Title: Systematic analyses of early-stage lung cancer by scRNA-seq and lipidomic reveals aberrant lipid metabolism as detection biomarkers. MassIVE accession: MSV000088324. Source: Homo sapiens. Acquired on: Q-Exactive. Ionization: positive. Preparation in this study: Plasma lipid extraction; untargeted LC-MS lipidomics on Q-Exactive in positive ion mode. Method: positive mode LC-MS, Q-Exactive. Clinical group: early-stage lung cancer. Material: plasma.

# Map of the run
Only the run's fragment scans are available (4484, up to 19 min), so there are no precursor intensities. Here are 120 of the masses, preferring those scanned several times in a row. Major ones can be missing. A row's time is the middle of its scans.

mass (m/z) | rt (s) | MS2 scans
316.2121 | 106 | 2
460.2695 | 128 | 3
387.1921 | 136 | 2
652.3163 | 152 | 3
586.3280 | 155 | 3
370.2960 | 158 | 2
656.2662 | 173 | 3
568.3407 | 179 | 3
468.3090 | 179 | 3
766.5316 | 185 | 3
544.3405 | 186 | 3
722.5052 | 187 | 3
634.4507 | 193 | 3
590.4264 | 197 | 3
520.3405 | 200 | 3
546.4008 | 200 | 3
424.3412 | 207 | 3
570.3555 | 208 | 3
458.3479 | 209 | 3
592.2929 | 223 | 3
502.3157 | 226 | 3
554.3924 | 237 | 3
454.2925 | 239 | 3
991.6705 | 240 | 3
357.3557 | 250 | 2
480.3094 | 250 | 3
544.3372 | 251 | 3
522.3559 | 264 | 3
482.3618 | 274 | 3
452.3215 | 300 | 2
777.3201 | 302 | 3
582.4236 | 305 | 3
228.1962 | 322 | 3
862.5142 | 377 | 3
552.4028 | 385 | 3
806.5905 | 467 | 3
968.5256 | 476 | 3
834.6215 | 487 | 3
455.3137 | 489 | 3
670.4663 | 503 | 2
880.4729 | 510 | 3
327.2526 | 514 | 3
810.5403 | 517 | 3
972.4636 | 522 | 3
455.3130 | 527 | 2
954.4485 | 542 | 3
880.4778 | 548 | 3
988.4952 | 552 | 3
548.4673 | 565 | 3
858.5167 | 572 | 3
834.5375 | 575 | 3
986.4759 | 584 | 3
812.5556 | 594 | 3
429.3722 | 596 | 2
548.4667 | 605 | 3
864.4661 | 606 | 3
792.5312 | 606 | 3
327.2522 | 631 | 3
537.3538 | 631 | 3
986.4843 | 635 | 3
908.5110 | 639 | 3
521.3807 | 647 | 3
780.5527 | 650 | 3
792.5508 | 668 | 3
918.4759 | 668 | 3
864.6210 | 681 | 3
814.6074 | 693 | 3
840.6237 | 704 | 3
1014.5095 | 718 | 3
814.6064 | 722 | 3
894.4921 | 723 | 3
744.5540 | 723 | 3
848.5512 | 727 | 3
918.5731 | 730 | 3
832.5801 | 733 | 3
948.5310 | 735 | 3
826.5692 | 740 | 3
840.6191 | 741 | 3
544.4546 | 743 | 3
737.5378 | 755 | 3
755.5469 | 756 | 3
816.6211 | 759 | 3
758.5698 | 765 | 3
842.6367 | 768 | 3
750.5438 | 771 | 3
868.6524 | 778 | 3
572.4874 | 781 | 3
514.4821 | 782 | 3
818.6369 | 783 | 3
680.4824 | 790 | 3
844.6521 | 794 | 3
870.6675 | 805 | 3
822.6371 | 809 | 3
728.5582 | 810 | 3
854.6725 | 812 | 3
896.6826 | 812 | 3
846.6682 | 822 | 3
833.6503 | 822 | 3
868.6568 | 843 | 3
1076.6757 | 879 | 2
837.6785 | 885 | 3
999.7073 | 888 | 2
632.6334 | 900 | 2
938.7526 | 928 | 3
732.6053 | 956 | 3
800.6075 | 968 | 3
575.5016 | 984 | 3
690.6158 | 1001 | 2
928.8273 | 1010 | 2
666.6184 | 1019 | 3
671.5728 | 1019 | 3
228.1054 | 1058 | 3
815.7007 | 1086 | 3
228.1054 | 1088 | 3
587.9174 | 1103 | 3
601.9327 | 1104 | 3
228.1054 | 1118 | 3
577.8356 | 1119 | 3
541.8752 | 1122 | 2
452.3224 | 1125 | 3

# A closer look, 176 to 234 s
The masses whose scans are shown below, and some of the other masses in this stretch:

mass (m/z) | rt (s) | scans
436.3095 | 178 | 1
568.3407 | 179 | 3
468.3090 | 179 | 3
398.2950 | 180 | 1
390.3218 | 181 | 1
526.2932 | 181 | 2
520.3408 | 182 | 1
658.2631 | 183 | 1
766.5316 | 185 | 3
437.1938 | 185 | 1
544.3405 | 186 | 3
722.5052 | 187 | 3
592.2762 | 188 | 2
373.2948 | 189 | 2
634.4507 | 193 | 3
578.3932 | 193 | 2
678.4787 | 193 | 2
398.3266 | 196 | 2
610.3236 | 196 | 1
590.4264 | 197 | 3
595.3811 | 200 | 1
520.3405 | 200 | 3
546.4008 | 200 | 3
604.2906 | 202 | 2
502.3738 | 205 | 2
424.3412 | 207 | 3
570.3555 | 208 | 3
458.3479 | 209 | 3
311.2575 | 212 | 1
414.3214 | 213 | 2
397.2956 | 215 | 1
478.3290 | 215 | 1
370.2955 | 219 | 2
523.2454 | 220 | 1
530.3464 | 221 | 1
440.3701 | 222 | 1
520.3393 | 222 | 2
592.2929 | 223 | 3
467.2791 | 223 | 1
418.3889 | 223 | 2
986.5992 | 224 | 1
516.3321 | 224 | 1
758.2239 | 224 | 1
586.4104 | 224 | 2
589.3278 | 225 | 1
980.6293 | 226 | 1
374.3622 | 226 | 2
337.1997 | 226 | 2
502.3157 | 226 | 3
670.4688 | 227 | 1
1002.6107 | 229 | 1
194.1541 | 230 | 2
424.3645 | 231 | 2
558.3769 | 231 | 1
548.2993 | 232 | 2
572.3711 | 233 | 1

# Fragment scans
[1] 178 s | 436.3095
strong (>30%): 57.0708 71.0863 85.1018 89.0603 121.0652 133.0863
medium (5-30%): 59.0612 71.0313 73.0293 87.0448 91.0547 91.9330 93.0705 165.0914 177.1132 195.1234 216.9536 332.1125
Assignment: Small ions: 93.0705 C7H9+, 91.0547 C7H7+, 89.0603 C4H9O2+, 87.0448 C4H7O2+, 85.1018 C6H13+, 73.0293 C3H5O2+, 71.0863 C5H11+, 59.0612 C2H7N2+, 57.0708 C4H9+. Tentative formulas, best first: C22H46NO5S+, score 0.47. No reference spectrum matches.

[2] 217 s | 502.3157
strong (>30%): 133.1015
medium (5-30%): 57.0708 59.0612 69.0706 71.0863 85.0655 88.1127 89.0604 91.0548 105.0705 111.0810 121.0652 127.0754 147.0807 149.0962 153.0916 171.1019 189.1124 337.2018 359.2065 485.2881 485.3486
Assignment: [M+NH4]+ of C29H40O6, probably CCCc1ccc(C2OC(C(O)CO)C3OC(c4ccc(CCC)cc4)OC(CCC)C3O2)cc1. Class: Benzene and substituted derivatives.
Peak assignments:
  57.0708 C4H9+
  69.0706 C5H9+
  71.0863 C5H11+
  85.0655 C5H9O+
  91.0548 C7H7+ benzyl/tropylium
  105.0705 C8H9+
  111.0810 C7H11O+
  121.0652 C8H9O+
  127.0754 C7H11O2+
  133.1015 C10H13+
  147.0807 C10H11O+
  149.0962 C10H13O+
  153.0916 C9H13O2+
  171.1019 C9H15O3+
  189.1124 C9H17O4+
  337.2018 C19H29O5+
  485.2881 C29H41O6+ loss of NH3
Ranked candidates for C29H40O6 [M+NH4]+:
  0.77 CCCc1ccc(C2OC(C(O)CO)C3OC(c4ccc(CCC)cc4)OC(CCC)C3O2)cc1
  0.23 none of these

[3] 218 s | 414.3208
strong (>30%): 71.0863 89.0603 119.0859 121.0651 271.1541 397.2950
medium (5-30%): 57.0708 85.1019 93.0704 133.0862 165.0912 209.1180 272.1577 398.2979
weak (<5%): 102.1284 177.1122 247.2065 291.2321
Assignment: Tentatively nonoxynol 4, CCCCCCCCCc1ccc(OCCOCCOCCOCCO)cc1 or a related isomer (C23H40O5, [M+NH4]+).
Peak assignments:
  57.0708 C4H9+
  71.0863 C5H11+
  85.1019 C6H13+
  93.0704 C7H9+
  119.0859 C9H11+
  121.0651 C8H9O+
  165.0912 C10H13O2+
  209.1180 C12H17O3+
  271.1541 C14H23O5+
  397.2950 C23H41O5+ loss of NH3

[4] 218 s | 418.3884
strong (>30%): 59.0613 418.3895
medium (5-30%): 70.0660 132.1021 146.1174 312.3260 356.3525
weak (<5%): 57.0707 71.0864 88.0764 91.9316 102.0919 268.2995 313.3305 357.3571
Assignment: Composition C24H52NO4+; not identified further. Class: Organonitrogen compounds.
Peak assignments:
  57.0707 C4H9+
  70.0660 C4H8N+
  71.0864 C5H11+
  88.0764 C4H10NO+
  102.0919 C5H12NO+
  132.1021 C6H14NO2+
  146.1174 C7H16NO2+
  268.2995 C18H38N+
  312.3260 C20H42NO+
  356.3525 C22H46NO2+ loss of C2H6O2
  418.3895 C24H52NO4+ (precursor)

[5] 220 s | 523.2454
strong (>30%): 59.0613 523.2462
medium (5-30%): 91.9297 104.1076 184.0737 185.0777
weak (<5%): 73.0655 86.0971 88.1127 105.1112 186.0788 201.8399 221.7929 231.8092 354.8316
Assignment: Small ions: 104.1076 C5H14NO+, 88.1127 C5H14N+, 86.0971 C5H12N+, 59.0613 C2H7N2+. No confident formula. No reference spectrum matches.

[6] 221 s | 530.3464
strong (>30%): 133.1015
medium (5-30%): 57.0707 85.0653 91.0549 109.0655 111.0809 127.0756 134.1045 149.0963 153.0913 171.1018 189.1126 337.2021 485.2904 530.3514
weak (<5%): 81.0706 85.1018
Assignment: C31H48NO6+; most likely C31H44O6 as [M+NH4]+. No structure assigned. Class: Benzene and substituted derivatives.
Peak assignments:
  57.0707 C4H9+
  81.0706 C6H9+
  85.0653 C5H9O+
  85.1018 C6H13+
  91.0549 C7H7+
  109.0655 C7H9O+
  111.0809 C7H11O+
  127.0756 C7H11O2+
  133.1015 C10H13+
  149.0963 C10H13O+
  153.0913 C9H13O2+
  171.1018 C9H15O3+
  189.1126 C9H17O4+
  337.2021 C19H29O5+
  485.2904 C29H41O6+ loss of C2H7N
  530.3514 C31H48NO6+ (precursor)

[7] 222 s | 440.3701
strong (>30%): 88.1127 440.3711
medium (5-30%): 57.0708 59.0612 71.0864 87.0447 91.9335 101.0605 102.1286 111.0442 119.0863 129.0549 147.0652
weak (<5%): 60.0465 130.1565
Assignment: Tentatively CCCCCCCCCCCCCCCCN(CCOCCO)CCOCCO or a related isomer (C24H51NO4, [M+Na]+). Class: Organonitrogen compounds. This ion alone may not settle the call.
Peak assignments:
  57.0708 C4H9+
  71.0864 C5H11+
  87.0447 C4H7O2+
  88.1127 C5H14N+
  101.0605 C5H9O2+
  102.1286 C6H16N+
  111.0442 C6H7O2+
  119.0863 C9H11+
  129.0549 C6H9O3+
  147.0652 C6H11O4+
  440.3711 C24H51NNaO4+ (precursor)

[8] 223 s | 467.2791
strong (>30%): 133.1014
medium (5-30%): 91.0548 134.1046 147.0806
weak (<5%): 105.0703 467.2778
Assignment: Best ion formula, uncertain: C29H39O5+. This ion alone may not settle the call.
Peak assignments:
  91.0548 C7H7+
  105.0703 C8H9+
  133.1014 C10H13+
  147.0806 C10H11O+
  467.2778 C29H39O5+ (precursor)

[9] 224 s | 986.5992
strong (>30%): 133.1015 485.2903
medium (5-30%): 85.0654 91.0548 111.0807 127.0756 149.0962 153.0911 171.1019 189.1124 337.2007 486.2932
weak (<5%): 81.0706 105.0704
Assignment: Appears at about the same time as scan 2, and the two masses fit one molecule, C29H40O6, as [M+NH4]+ there and [2M+NH4]+ here. [2M+NH4]+ of C29H40O6, probably CCCc1ccc(C2OC(C(O)CO)C3OC(c4ccc(CCC)cc4)OC(CCC)C3O2)cc1. Class: Benzene and substituted derivatives. This ion alone may not settle the call.
Peak assignments:
  81.0706 C6H9+
  85.0654 C5H9O+
  91.0548 C7H7+ benzyl/tropylium
  105.0704 C8H9+
  111.0807 C7H11O+
  127.0756 C7H11O2+
  133.1015 C10H13+
  149.0962 C10H13O+
  153.0911 C9H13O2+
  171.1019 C9H15O3+
  189.1124 C9H17O4+
  337.2007 C19H29O5+

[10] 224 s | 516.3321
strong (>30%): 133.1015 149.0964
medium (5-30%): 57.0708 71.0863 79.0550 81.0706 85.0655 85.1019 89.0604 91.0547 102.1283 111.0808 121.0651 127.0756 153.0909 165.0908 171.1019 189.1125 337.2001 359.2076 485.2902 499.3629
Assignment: Best ion formula, uncertain: C30H46NO6+.
Peak assignments:
  57.0708 C4H9+
  71.0863 C5H11+
  79.0550 C6H7+
  81.0706 C6H9+
  85.0655 C5H9O+
  85.1019 C6H13+
  91.0547 C7H7+
  111.0808 C7H11O+
  121.0651 C8H9O+
  127.0756 C7H11O2+
  133.1015 C10H13+
  149.0964 C10H13O+
  153.0909 C9H13O2+
  165.0908 C10H13O2+
  171.1019 C9H15O3+
  189.1125 C9H17O4+
  337.2001 C19H29O5+
  485.2902 C29H41O6+ loss of CH5N
Ranked candidates for C30H42O6 [M+NH4]+:
  0.07 CCCCc1ccc(C2OC(CCC)C3OC(c4ccc(CCC)cc4)OC(C(O)CO)C3O2)cc1 (in silico)
  0.04 CCCCc1ccc(C2OC(C(O)CO)C3OC(c4ccc(CCC)cc4)OC(CCC)C3O2)cc1 (in silico)
  0.89 none of these

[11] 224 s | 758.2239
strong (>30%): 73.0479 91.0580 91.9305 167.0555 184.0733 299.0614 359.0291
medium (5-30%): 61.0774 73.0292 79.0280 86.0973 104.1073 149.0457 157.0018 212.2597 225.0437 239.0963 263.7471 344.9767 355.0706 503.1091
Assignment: Likely siloxane background ion.

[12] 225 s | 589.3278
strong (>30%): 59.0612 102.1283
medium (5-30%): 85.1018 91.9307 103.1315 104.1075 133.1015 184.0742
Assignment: Small ions: 133.1015 C10H13+, 104.1075 C5H14NO+, 102.1283 C6H16N+, 85.1018 C6H13+, 59.0612 C2H7N2+. No confident formula. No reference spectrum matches.

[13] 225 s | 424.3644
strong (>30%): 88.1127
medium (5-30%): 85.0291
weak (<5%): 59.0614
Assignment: Best ion formula, uncertain: C22H50NO6+. Class: Organooxygen compounds. A better scan would help confirm this.
Peak assignments:
  85.0291 C4H5O2+

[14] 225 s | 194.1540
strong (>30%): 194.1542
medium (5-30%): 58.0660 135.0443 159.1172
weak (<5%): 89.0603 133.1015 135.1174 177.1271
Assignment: C12H20NO+; most likely C12H19NO as [M+H]+. No structure assigned.

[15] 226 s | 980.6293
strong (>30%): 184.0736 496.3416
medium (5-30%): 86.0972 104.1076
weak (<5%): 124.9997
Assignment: Small ions: 104.1076 C5H14NO+, 86.0972 C5H12N+. No confident formula. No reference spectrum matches.

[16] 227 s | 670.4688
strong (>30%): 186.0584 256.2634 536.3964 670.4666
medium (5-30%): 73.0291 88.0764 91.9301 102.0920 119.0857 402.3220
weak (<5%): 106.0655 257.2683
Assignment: Small ions: 88.0764 C4H10NO+, 73.0291 C3H5O2+. Tentative formulas, best first: C37H68NO7S+, score 0.10. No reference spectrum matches.

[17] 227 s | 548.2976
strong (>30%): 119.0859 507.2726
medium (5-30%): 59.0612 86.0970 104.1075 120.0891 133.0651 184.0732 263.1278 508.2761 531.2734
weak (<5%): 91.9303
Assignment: Best ion formula, uncertain: C24H48NNaO9P+. This ion alone may not settle the call.
Peak assignments:
  86.0970 C5H12N+
  104.1075 C5H14NO+
  119.0859 C9H11+
  133.0651 C9H9O+
  531.2734 C24H45NaO9P+ loss of NH3

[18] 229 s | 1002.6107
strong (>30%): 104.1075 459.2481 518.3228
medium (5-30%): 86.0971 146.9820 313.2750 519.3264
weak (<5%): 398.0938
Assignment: Small ions: 104.1075 C5H14NO+, 86.0971 C5H12N+. No confident formula. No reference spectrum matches.

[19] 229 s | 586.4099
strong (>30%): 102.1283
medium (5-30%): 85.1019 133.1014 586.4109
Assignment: Small ions: 102.1283 C6H16N+, 85.1019 C6H13+. Tentative formulas, best first: C35H56NO6+, score 0.37. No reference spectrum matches.

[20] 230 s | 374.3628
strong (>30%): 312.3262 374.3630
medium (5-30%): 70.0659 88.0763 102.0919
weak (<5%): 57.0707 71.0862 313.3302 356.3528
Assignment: Tentatively 2-[hexadecyl-[2-(2-hydroxyethoxy)ethyl]amino]ethanol, CCCCCCCCCCCCCCCCN(CCO)CCOCCO or a related isomer (C22H47NO3, [M+H]+).
Peak assignments:
  57.0707 C4H9+
  70.0659 C4H8N+
  71.0862 C5H11+
  88.0763 C4H10NO+
  102.0919 C5H12NO+
  312.3262 C20H42NO+ loss of C2H6O2
  356.3528 C22H46NO2+ loss of H2O
  374.3630 C22H48NO3+ (precursor)

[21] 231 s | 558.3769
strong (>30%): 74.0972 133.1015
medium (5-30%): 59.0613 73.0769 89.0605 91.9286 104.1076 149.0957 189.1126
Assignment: Small ions: 133.1015 C10H13+, 104.1076 C5H14NO+, 89.0605 C4H9O2+, 74.0972 C4H12N+, 73.0769 C3H9N2+, 59.0613 C2H7N2+. No confident formula. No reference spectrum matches.

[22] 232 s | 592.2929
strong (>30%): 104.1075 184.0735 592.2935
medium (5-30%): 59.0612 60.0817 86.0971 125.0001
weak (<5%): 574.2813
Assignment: Small ions: 104.1075 C5H14NO+, 86.0971 C5H12N+, 60.0817 C3H10N+, 59.0612 C2H7N2+. Tentative formulas, best first: C35H38N5O4+, score 0.09. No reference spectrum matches.

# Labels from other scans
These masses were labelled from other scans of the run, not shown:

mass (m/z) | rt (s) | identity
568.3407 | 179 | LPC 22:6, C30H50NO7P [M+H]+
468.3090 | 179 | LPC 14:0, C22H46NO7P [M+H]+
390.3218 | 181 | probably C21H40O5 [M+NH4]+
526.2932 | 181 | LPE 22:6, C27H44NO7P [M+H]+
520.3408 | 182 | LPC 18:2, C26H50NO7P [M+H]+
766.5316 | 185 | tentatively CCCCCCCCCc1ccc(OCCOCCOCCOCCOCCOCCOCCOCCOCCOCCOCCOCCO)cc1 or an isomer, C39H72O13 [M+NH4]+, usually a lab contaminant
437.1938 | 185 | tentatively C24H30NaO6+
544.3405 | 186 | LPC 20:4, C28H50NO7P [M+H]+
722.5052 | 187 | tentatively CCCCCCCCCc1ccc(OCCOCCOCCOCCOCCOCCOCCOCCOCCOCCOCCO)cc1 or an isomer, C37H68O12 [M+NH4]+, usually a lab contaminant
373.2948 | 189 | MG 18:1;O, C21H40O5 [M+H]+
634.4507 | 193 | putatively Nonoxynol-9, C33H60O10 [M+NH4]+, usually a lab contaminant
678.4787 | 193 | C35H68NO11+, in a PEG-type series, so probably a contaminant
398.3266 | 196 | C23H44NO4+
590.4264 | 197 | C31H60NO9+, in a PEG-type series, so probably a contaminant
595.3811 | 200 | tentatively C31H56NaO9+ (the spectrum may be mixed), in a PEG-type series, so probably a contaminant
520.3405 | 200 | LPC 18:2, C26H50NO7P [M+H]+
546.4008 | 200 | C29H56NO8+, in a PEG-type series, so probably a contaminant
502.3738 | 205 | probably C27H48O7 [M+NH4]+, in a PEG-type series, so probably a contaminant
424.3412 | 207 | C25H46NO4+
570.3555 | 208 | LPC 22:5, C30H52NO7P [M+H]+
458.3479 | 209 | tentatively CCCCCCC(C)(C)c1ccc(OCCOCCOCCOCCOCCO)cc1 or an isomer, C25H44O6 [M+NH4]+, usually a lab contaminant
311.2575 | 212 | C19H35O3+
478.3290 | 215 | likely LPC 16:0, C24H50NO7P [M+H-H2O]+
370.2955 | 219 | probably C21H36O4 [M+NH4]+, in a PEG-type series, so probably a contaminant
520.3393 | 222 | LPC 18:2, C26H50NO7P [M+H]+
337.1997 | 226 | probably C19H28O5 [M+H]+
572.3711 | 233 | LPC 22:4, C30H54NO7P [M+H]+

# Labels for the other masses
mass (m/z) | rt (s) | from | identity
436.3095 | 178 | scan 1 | no label
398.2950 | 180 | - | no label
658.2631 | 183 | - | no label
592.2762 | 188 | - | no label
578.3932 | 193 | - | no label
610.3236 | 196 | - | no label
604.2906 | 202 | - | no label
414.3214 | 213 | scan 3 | tentatively nonoxynol 4 or an isomer, C23H40O5 [M+NH4]+, usually a lab contaminant
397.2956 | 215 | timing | probably [M+H]+ of the molecule that gives 414.3214 (tentatively nonoxynol 4 or an isomer), usually a lab contaminant
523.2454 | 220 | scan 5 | no label
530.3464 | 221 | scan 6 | probably C31H44O6 [M+NH4]+
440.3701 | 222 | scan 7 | tentatively CCCCCCCCCCCCCCCCN(CCOCCO)CCOCCO or an isomer, C24H51NO4 [M+Na]+, usually a lab contaminant
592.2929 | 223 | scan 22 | no label
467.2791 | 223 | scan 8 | tentatively C29H39O5+
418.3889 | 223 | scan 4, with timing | probably [M+H]+ of the molecule that gives 440.3701 (tentatively CCCCCCCCCCCCCCCCN(CCOCCO)CCOCCO or an isomer), usually a lab contaminant
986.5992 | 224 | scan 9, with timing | probably [2M+NH4]+ of the molecule that gives 502.3157 (C29H40O6)
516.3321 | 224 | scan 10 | tentatively C30H46NO6+
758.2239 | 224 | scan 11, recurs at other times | probably a siloxane background ion (perhaps background, or a peak's tail)
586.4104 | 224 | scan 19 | no label
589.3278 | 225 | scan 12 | no label
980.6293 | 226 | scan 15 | no label
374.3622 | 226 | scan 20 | tentatively 2-[hexadecyl-[2-(2-hydroxyethoxy)ethyl]amino]ethanol or an isomer, C22H47NO3 [M+H]+, usually a lab contaminant
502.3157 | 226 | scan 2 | likely CCCc1ccc(C2OC(C(O)CO)C3OC(c4ccc(CCC)cc4)OC(CCC)C3O2)cc1, C29H40O6 [M+NH4]+
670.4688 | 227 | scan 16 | no label
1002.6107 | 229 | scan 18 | no label
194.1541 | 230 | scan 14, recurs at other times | probably C12H19NO [M+H]+ (perhaps background, or a peak's tail)
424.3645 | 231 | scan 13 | tentatively C22H50NO6+
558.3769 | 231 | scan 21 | no label
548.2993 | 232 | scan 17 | tentatively C24H48NNaO9P+

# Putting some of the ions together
- At 213 s, 2 masses probably come from one molecule, tentatively nonoxynol 4 or an isomer (C23H40O5), usually a lab contaminant: 414.3214 [M+NH4]+ and 397.2956 [M+H]+.
- At 222 s, 2 masses probably come from one molecule, tentatively CCCCCCCCCCCCCCCCN(CCOCCO)CCOCCO or an isomer (C24H51NO4), usually a lab contaminant: 440.3701 [M+Na]+ and 418.3889 [M+H]+.
- At 226 s, 2 masses probably come from one molecule, likely CCCc1ccc(C2OC(C(O)CO)C3OC(c4ccc(CCC)cc4)OC(CCC)C3O2)cc1 (C29H40O6): 502.3157 [M+NH4]+ and 986.5992 [2M+NH4]+.